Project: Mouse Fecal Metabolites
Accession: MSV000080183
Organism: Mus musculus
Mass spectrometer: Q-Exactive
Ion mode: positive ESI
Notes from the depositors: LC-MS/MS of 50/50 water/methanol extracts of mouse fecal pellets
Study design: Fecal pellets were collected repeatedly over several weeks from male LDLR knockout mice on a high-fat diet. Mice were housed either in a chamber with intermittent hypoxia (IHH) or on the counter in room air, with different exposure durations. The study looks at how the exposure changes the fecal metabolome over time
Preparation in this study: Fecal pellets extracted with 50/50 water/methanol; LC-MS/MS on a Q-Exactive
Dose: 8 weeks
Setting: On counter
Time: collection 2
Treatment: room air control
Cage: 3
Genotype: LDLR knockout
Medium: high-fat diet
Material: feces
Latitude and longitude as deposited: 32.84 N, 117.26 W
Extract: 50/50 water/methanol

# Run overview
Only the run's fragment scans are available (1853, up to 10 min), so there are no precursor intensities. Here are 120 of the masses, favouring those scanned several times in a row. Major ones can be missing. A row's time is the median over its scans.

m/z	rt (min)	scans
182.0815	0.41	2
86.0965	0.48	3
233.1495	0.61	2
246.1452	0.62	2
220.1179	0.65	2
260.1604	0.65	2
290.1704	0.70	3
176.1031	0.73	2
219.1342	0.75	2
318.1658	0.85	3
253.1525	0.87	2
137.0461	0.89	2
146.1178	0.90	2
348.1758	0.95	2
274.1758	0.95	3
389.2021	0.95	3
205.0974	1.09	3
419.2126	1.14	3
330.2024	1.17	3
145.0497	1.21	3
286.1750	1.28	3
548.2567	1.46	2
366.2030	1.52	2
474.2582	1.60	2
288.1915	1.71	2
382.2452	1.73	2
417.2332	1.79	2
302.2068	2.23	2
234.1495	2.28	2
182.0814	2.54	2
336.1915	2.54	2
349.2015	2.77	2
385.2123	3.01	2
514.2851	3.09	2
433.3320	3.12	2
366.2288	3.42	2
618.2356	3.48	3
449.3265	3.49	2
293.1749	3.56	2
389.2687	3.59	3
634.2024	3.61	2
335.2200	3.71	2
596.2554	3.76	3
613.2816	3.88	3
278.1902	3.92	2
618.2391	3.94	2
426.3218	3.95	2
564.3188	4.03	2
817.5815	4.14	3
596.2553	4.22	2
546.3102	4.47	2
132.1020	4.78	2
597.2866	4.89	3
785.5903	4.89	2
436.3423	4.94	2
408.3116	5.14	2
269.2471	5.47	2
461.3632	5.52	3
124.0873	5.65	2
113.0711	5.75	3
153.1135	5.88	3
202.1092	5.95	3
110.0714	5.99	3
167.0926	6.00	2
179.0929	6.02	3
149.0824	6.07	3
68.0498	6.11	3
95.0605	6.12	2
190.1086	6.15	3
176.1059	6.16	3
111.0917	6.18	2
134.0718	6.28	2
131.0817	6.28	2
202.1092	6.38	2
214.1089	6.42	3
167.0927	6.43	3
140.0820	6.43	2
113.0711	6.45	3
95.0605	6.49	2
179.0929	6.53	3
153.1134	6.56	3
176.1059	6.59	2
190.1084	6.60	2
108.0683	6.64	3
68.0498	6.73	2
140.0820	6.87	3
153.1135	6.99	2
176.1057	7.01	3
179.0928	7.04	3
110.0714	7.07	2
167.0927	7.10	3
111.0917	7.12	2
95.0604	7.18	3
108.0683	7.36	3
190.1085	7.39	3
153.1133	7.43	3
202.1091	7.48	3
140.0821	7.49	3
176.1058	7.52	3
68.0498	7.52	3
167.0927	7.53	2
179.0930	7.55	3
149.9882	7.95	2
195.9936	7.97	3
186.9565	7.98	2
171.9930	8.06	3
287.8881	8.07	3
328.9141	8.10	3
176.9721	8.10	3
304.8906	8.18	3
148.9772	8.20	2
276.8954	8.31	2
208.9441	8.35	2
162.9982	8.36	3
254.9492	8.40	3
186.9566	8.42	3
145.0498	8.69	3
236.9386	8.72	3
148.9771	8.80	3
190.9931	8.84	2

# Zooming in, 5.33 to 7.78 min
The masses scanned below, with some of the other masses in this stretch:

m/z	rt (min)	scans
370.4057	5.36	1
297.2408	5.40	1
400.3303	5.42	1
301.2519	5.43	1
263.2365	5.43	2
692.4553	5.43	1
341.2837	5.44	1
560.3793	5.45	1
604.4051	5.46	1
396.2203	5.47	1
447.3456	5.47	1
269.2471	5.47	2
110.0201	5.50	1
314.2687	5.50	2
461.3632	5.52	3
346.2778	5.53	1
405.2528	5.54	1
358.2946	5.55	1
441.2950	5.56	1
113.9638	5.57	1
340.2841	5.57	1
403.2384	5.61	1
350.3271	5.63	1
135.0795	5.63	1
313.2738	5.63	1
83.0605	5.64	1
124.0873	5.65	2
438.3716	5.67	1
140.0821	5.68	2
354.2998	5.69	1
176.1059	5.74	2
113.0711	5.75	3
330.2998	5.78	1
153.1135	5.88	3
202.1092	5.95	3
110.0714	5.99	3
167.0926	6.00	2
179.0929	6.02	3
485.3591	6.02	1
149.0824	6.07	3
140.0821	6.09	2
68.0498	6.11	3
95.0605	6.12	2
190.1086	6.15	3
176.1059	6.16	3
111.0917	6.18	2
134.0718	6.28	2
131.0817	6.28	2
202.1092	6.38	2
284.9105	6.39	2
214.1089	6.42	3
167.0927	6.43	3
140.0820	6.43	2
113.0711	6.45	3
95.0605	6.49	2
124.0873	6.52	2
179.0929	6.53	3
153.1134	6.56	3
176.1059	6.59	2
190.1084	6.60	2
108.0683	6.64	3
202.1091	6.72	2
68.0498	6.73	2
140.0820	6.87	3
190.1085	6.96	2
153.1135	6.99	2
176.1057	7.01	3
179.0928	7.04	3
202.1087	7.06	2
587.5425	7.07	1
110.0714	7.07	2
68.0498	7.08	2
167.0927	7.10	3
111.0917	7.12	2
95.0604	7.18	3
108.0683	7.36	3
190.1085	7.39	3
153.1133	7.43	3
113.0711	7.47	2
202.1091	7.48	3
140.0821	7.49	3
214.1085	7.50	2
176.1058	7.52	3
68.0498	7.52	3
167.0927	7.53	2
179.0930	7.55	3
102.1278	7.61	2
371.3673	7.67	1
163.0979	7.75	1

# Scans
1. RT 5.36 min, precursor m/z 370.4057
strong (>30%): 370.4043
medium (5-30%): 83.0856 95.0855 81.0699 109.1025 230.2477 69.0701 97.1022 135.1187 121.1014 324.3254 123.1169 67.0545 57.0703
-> Fragments with one fitting formula: 123.1169 C9H15+, 121.1014 C9H13+, 97.1022 C7H13+, 95.0855 C7H11+, 83.0856 C6H11+, 81.0699 C6H9+, 69.0701 C5H9+, 67.0545 C5H7+, 57.0703 C4H9+. Formula candidates: C24H52NO+ 0.41. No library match.

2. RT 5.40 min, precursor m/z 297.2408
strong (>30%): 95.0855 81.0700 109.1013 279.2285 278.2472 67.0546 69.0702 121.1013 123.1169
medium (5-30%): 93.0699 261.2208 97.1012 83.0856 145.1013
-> Tentatively the lipid FA 18:1;O2 (C18H34O4, [M+H-H2O]+).
Peak assignments: 67.0546 C5H7+ | 69.0702 C5H9+ | 81.0700 C6H9+ | 83.0856 C6H11+ | 93.0699 C7H9+ | 95.0855 C7H11+ | 97.1012 C7H13+ | 109.1013 C8H13+ | 121.1013 C9H13+ | 123.1169 C9H15+ | 145.1013 C11H13+ | 261.2208 C18H29O+ (2 H2O lost)

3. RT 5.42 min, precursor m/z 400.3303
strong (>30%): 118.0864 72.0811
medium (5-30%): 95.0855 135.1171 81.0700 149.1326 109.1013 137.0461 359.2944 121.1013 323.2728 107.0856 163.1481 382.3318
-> Ion formula probably C27H43O2+. The selected precursor is its M+1 isotope peak.

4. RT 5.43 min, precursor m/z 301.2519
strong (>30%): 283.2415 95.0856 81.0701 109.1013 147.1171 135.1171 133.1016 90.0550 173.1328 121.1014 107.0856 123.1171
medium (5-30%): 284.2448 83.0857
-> Neutral losses: H2O to 283.2415. Fragments with one fitting formula: 173.1328 C13H17+, 147.1171 C11H15+, 135.1171 C10H15+, 133.1016 C10H13+, 123.1171 C9H15+, 121.1014 C9H13+, 109.1013 C8H13+, 107.0856 C8H11+, 95.0856 C7H11+, 90.0550 C3H8NO2+, 83.0857 C6H11+, 81.0701 C6H9+. No formula scored well. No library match.

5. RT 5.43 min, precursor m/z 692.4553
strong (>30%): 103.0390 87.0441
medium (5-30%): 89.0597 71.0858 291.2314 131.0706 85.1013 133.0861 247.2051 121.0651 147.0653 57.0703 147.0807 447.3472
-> [M+NH4]+ of C35H62O12; a weak lead is CCCCCCCCCc1ccc(OCCOCCOCCOCCOCCOCCOCCOCCOCCOCC(=O)O)cc1 or something close to it.
Structure candidates for C35H62O12 [M+NH4]+, most likely first: CCCCCCCCCc1ccc(OCCOCCOCCOCCOCCOCCOCCOCCOCCOCC(=O)O)cc1 (0.42) | CCC(C)CCC(CC)c1ccc(OCCOCCOCCOCCOCCOCCOCCOCCOCCOCC(=O)O)cc1 (0.06) | something else (0.52)
Peak assignments: 57.0703 C4H9+ | 71.0858 C5H11+ | 85.1013 C6H13+ | 87.0441 C4H7O2+ | 89.0597 C4H9O2+ | 103.0390 C4H7O3+ | 121.0651 C8H9O+ | 131.0706 C6H11O3+ | 133.0861 C6H13O3+ | 147.0653 C6H11O4+ | 147.0807 C10H11O+ | 247.2051 C17H27O+ | 291.2314 C19H31O2+

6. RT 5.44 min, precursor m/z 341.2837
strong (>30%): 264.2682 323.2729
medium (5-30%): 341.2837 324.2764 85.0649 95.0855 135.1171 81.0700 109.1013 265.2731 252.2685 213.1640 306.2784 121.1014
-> The ion is C24H37O+. A better scan would help confirm this.

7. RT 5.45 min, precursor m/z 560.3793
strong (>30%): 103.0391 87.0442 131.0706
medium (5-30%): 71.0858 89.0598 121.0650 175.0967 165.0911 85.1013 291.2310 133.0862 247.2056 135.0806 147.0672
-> [M+NH4]+ of C29H50O9; a weak lead is CCCCCCCCCc1ccc(OCCOCCOCCOCCOCCOCCOCC(=O)O)cc1 or something close to it.
Structure candidates for C29H50O9 [M+NH4]+, most likely first: CCCCCCCCCc1ccc(OCCOCCOCCOCCOCCOCCOCC(=O)O)cc1 (0.36) | CCC(C)CCC(CC)c1ccc(OCCOCCOCCOCCOCCOCCOCC(=O)O)cc1 (0.08) | something else (0.56)
Peak assignments: 71.0858 C5H11+ | 85.1013 C6H13+ | 87.0442 C4H7O2+ | 89.0598 C4H9O2+ | 103.0391 C4H7O3+ | 121.0650 C8H9O+ | 131.0706 C6H11O3+ | 133.0862 C6H13O3+ | 135.0806 C9H11O+ | 165.0911 C10H13O2+ | 175.0967 C8H15O4+ | 247.2056 C17H27O+ | 291.2310 C19H31O2+

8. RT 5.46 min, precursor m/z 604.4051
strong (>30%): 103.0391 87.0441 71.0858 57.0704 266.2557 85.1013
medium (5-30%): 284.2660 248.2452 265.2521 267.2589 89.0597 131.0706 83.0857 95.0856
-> [M+NH4]+ of C31H54O10; best candidate, uncertain: CCCCCCCCCc1ccc(OCCOCCOCCOCCOCCOCCOCCOCC(=O)O)cc1.
Structure candidates for C31H54O10 [M+NH4]+, most likely first: CCCCCCCCCc1ccc(OCCOCCOCCOCCOCCOCCOCCOCC(=O)O)cc1 (0.70) | CCC(C)CCC(CC)c1ccc(OCCOCCOCCOCCOCCOCCOCCOCC(=O)O)cc1 (0.05) | something else (0.25)
Peak assignments: 57.0704 C4H9+ | 71.0858 C5H11+ | 83.0857 C6H11+ | 85.1013 C6H13+ | 87.0441 C4H7O2+ | 89.0597 C4H9O2+ | 95.0856 C7H11+ | 103.0391 C4H7O3+ | 131.0706 C6H11O3+ | 265.2521 C18H33O+

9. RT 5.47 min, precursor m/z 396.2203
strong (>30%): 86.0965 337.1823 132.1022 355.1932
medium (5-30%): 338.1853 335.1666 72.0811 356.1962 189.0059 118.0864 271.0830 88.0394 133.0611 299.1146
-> Fragments with one fitting formula: 118.0864 C5H12NO2+, 88.0394 C3H6NO2+, 86.0965 C5H12N+, 72.0811 C4H10N+. Commonly read as 86.0965 (leucine or isoleucine immonium), though other structures fit. Formula candidates: C21H34NO4S+ 0.44. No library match.

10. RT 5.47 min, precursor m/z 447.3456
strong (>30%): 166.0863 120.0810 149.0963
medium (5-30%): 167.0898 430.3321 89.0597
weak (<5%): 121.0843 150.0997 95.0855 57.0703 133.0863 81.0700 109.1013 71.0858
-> Fragments with one fitting formula: 120.0810 C8H10N+, 89.0597 C4H9O2+. Commonly read as 120.0810 (phenylalanine immonium), though other structures fit. No formula scored well. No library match.

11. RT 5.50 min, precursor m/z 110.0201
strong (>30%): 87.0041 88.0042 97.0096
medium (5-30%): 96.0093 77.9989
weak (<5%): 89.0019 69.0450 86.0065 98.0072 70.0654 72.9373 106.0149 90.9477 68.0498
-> Reads as inorganic or metal-containing ion. A better scan would help confirm this.

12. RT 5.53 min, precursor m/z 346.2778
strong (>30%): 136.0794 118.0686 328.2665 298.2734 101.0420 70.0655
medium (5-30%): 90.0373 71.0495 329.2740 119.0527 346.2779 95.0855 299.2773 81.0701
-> Ion C19H40NO2S+, likely [M+H]+ of C19H39NO2S; structure open.
Peak assignments: 70.0655 C4H8N+ | 71.0495 C4H7O+ | 81.0701 C6H9+ | 90.0373 C3H8NS+ | 95.0855 C7H11+ | 101.0420 C5H9S+ | 118.0686 C5H12NS+ | 119.0527 C5H11OS+ | 136.0794 C5H14NOS+ | 298.2734 C18H36NO2+ (CH4S lost) | 328.2665 C19H38NOS+ (H2O lost) | 346.2779 C19H40NO2S+ precursor

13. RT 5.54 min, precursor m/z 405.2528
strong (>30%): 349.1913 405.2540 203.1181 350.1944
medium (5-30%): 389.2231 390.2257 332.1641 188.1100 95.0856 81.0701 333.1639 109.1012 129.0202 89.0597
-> Ion C26H33N2O2+, likely [M+H]+ of C26H32N2O2; structure open. A better scan would help confirm this.
Peak assignments: 81.0701 C6H9+ | 95.0856 C7H11+ | 109.1012 C8H13+ | 203.1181 C12H15N2O+ | 332.1641 C22H22NO2+ (C4H11N lost) | 349.1913 C22H25N2O2+ (C4H8 lost) | 389.2231 C25H29N2O2+ (CH4 lost) | 405.2540 C26H33N2O2+ precursor

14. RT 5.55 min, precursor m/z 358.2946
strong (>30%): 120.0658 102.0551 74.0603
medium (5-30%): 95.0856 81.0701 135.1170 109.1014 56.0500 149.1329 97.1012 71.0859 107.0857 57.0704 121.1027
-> Tentative: Thr-C16:0 (C20H39NO4, [M+H]+), CCCCCCCCCCCCCCCC(=O)NC(C(=O)O)C(C)O, or a close isomer. The spectrum does not separate it from CCCCCCCCCCCCCCCC(=O)NC(CCO)C(=O)O.
Peak assignments: 56.0500 C3H6N+ | 57.0704 C4H9+ | 71.0859 C5H11+ | 74.0603 C3H8NO+ | 81.0701 C6H9+ | 95.0856 C7H11+ | 97.1012 C7H13+ | 102.0551 C4H8NO2+ | 109.1014 C8H13+ | 120.0658 C4H10NO3+

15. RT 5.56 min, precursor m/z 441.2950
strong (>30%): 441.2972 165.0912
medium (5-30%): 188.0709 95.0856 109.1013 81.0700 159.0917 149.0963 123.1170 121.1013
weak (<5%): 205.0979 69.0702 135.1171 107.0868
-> Tentatively the lipid MG 23:5 (C26H42O4, [M+Na]+). Another ion of the same compound would help confirm this.
Peak assignments: 69.0702 C5H9+ | 81.0700 C6H9+ | 95.0856 C7H11+ | 109.1013 C8H13+ | 121.1013 C9H13+ | 123.1170 C9H15+ | 135.1171 C10H15+ | 149.0963 C10H13O+ | 165.0912 C10H13O2+ | 441.2972 C26H42NaO4+ precursor

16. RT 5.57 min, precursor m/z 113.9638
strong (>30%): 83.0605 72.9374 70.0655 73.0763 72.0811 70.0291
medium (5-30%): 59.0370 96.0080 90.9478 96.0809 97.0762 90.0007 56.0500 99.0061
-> Probably not a sample metabolite as such: iron adduct ion, FeC2H4NO+. A better scan would help confirm this.

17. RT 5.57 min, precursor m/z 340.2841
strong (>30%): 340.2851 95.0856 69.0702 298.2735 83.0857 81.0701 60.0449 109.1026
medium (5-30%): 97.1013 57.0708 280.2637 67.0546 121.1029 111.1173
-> Elutes with scan 14, and together they fit one molecule, C20H39NO4, as [M+H]+ there and [M+H-H2O]+ here. So this ion is probably C20H38NO3+.
Peak assignments: 57.0708 C4H9+ | 67.0546 C5H7+ | 69.0702 C5H9+ | 81.0701 C6H9+ | 83.0857 C6H11+ | 95.0856 C7H11+ | 97.1013 C7H13+ | 111.1173 C8H15+ | 340.2851 C20H38NO3+ precursor

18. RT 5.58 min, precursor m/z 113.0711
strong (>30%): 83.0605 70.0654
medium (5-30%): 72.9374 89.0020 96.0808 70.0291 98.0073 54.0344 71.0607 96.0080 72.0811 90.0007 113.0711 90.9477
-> Ion C5H9N2O+, likely [M+H]+ of C5H8N2O; structure open.
Peak assignments: 54.0344 C3H4N+ (C2H5NO lost) | 70.0291 C3H4NO+ (C2H5N lost) | 70.0654 C4H8N+ (HNCO lost) | 71.0607 C3H7N2+ (C2H2O lost) | 83.0605 C4H7N2+ (CH2O lost) | 113.0711 C5H9N2O+ precursor

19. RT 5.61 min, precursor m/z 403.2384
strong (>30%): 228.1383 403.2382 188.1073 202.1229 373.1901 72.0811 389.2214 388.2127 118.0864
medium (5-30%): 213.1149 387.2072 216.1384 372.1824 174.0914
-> Possibly a dimer of the ion at 202.1229. Formula candidates: C26H31N2O2+ 0.56. Top candidate: [M+H]+ of C26H30N2O2. If C26H31N2O2+: peaks explained: 389.2214 C25H29N2O2+, 387.2072 C25H27N2O2+, 373.1901 C24H25N2O2+, 228.1383 C15H18NO+, 216.1384 C14H18NO+, 202.1229 C13H16NO+, 188.1073 C12H14NO+, 174.0914 C11H12NO+, 118.0864 C5H12NO2+, 72.0811 C4H10N+. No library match.

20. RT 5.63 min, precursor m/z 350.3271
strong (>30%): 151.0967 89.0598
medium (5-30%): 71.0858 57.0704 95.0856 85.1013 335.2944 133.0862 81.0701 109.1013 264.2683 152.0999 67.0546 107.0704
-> [M+NH4]+ of C19H40O4; a weak lead is 2-[2-(2-tridecoxyethoxy)ethoxy]ethanol, CCCCCCCCCCCCCOCCOCCOCCO or something close to it. Class: Organooxygen compounds.
Peak assignments: 57.0704 C4H9+ | 67.0546 C5H7+ | 71.0858 C5H11+ | 81.0701 C6H9+ | 85.1013 C6H13+ | 95.0856 C7H11+ | 107.0704 C4H11O3+ | 109.1013 C8H13+ | 151.0967 C6H15O4+ | 264.2683 C18H34N+

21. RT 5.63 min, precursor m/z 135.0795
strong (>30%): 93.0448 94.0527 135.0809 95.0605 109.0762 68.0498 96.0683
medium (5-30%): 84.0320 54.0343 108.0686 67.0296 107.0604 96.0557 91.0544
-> Ion formula probably C9H11O+. A better scan would help confirm this. Some main peaks are unassigned, so the spectrum may be mixed.

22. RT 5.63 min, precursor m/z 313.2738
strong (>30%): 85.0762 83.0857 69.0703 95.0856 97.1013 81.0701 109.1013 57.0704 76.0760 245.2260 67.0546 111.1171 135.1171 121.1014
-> The ion is C19H37O3+. Class: Fatty Acyls.
Peak assignments: 57.0704 C4H9+ | 67.0546 C5H7+ | 69.0703 C5H9+ | 81.0701 C6H9+ | 83.0857 C6H11+ | 95.0856 C7H11+ | 97.1013 C7H13+ | 109.1013 C8H13+ | 111.1171 C8H15+ | 121.1014 C9H13+ | 135.1171 C10H15+ | 245.2260 C18H29+

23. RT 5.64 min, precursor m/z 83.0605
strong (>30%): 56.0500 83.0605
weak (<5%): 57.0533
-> Ion C4H7N2+, likely [M+H]+ of C4H6N2; structure open.
Structure candidates for C4H6N2 [M+H]+, most likely first: Fomepizole, Cc1cn[nH]c1 (0.39) | 4-methylimidazole, Cc1cnc[nH]1 (0.09) | something else (0.52)
Peak assignments: 56.0500 C3H6N+ (HCN lost) | 83.0605 C4H7N2+ precursor

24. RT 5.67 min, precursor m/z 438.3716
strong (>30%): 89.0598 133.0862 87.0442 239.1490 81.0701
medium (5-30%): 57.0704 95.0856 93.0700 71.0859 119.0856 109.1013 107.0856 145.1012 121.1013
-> Fragments with one fitting formula: 145.1012 C11H13+, 121.1013 C9H13+, 119.0856 C9H11+, 109.1013 C8H13+, 107.0856 C8H11+, 95.0856 C7H11+, 93.0700 C7H9+, 89.0598 C4H9O2+, 87.0442 C4H7O2+, 81.0701 C6H9+, 71.0859 C5H11+, 57.0704 C4H9+. Commonly read as 89.0598 (polyethylene glycol unit), though other structures fit. No formula scored well. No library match.

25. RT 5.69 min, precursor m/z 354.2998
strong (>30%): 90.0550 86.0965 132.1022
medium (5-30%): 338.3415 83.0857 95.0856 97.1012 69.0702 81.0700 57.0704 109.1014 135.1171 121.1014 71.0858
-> Ion C21H40NO3+, likely [M+H]+ of C21H39NO3; structure open. Class: Carboxylic acids and derivatives.
Peak assignments: 57.0704 C4H9+ | 69.0702 C5H9+ | 71.0858 C5H11+ | 81.0700 C6H9+ | 83.0857 C6H11+ | 86.0965 C5H12N+ | 90.0550 C3H8NO2+ | 95.0856 C7H11+ | 97.1012 C7H13+ | 109.1014 C8H13+ | 121.1014 C9H13+ | 132.1022 C6H14NO2+ | 135.1171 C10H15+

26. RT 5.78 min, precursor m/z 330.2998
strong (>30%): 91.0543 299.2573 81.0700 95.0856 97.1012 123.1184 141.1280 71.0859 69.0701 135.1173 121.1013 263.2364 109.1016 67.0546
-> The ion is C19H40NO3+.
Peak assignments: 67.0546 C5H7+ | 69.0701 C5H9+ | 71.0859 C5H11+ | 81.0700 C6H9+ | 91.0543 C7H7+ | 95.0856 C7H11+ | 97.1012 C7H13+ | 109.1016 C8H13+ | 121.1013 C9H13+ | 135.1173 C10H15+ | 141.1280 C9H17O+ | 263.2364 C18H31O+ | 299.2573 C18H35O3+ (CH5N lost)

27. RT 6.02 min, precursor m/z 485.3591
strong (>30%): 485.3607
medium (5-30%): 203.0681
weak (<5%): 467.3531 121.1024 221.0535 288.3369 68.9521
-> Ion formula probably C31H49O4+. A better scan would help confirm this.

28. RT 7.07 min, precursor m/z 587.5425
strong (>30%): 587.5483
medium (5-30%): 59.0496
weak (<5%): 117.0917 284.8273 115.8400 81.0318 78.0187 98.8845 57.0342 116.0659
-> Fragments with one fitting formula: 117.0917 C6H13O2+, 59.0496 C3H7O+, 57.0342 C3H5O+. Formula candidates: C39H71O3+ 0.21. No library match.

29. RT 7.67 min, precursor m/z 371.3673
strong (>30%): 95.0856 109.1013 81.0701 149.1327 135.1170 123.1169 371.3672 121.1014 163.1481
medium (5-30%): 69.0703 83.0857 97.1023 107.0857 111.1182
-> The ion is C27H47+. Class: Steroids and steroid derivatives.
Peak assignments: 69.0703 C5H9+ | 81.0701 C6H9+ | 83.0857 C6H11+ | 95.0856 C7H11+ | 97.1023 C7H13+ | 107.0857 C8H11+ | 109.1013 C8H13+ | 121.1014 C9H13+ | 123.1169 C9H15+ | 135.1170 C10H15+ | 149.1327 C11H17+ | 163.1481 C12H19+ | 371.3672 C27H47+ precursor

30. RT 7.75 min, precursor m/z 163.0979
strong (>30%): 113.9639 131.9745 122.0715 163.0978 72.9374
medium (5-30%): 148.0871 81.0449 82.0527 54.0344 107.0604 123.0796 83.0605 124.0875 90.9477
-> The ion is C8H11N4+.

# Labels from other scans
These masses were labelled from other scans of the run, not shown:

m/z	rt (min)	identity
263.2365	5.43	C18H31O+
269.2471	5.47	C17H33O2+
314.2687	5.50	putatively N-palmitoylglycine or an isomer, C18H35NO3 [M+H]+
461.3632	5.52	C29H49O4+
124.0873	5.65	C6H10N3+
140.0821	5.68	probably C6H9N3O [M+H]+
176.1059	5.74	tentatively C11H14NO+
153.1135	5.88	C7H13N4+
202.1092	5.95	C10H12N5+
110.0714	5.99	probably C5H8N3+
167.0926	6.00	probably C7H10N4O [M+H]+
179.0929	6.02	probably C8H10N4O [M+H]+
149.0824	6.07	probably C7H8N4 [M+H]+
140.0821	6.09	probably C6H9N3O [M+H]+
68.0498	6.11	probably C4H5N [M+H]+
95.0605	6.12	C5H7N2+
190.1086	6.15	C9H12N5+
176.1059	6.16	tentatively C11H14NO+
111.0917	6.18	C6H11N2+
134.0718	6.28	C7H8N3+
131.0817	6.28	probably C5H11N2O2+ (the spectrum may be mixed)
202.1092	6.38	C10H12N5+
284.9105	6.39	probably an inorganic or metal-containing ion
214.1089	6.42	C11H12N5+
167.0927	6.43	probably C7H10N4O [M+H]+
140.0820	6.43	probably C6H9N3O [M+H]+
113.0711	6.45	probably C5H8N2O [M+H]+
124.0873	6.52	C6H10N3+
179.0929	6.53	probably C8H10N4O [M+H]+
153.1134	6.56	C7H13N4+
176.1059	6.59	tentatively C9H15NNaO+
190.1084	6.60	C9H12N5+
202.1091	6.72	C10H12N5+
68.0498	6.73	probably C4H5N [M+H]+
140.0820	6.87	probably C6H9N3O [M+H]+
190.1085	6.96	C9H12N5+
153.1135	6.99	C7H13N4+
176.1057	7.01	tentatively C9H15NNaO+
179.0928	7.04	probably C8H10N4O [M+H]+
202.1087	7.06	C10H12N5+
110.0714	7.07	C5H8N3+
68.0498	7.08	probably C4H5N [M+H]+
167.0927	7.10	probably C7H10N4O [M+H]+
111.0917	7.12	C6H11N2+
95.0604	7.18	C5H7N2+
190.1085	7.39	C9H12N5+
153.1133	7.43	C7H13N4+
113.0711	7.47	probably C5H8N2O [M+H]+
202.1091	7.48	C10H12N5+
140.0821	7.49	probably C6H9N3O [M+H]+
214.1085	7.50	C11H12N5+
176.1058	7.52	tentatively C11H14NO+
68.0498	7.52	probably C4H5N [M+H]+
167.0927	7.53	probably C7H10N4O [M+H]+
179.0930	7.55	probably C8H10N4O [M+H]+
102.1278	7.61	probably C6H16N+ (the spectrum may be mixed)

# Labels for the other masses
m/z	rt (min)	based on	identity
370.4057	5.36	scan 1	unlabelled
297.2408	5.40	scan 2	tentatively FA 18:1;O2, C18H34O4 [M+H-H2O]+
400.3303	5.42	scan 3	perhaps an isotope peak of C27H43O2+
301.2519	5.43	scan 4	unlabelled
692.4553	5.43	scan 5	tentatively CCCCCCCCCc1ccc(OCCOCCOCCOCCOCCOCCOCCOCCOCCOCC(=O)O)cc1 or an isomer, C35H62O12 [M+NH4]+, usually a lab contaminant
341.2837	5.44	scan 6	probably C24H37O+
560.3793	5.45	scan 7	tentatively CCCCCCCCCc1ccc(OCCOCCOCCOCCOCCOCCOCC(=O)O)cc1 or an isomer, C29H50O9 [M+NH4]+, usually a lab contaminant
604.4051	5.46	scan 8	tentatively CCCCCCCCCc1ccc(OCCOCCOCCOCCOCCOCCOCCOCC(=O)O)cc1, C31H54O10 [M+NH4]+, usually a lab contaminant
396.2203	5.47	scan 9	unlabelled
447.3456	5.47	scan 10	unlabelled
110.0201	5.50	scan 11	probably an inorganic or metal-containing ion
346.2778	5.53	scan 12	probably C19H39NO2S [M+H]+
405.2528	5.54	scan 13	probably C26H32N2O2 [M+H]+
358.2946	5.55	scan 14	tentatively Thr-C16:0 or an isomer, C20H39NO4 [M+H]+
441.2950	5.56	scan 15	tentatively MG 23:5, C26H42O4 [M+Na]+
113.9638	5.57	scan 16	probably an iron adduct ion
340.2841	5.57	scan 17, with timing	probably [M+H-H2O]+ of the molecule that gives 358.2946 (tentatively Thr-C16:0 or an isomer)
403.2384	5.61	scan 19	unlabelled
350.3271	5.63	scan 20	tentatively 2-[2-(2-tridecoxyethoxy)ethoxy]ethanol or an isomer, C19H40O4 [M+NH4]+, usually a lab contaminant
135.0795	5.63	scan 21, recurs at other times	tentatively C9H11O+ (the spectrum may be mixed) (perhaps background, or a peak's tail)
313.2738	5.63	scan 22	C19H37O3+
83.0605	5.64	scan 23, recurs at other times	probably C4H6N2 [M+H]+ (perhaps background, or a peak's tail)
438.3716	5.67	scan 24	unlabelled
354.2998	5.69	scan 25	probably C21H39NO3 [M+H]+
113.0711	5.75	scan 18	probably C5H8N2O [M+H]+
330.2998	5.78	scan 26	C19H40NO3+
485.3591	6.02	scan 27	tentatively C31H49O4+
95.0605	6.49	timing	probably [M+H-H2O]+ of the molecule that gives 113.0711 (C5H8N2O)
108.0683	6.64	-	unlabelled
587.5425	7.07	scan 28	unlabelled
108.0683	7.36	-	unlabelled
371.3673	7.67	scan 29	C27H47+
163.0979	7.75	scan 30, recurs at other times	probably C8H11N4+ (perhaps background, or a peak's tail)

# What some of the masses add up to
- At 5.55 min, 2 masses probably come from one molecule, tentatively Thr-C16:0 or an isomer (C20H39NO4): 358.2946 [M+H]+ and 340.2841 [M+H-H2O]+.
- At 6.45 min, 2 masses probably come from one molecule, C5H8N2O: 113.0711 [M+H]+ and 95.0605 [M+H-H2O]+.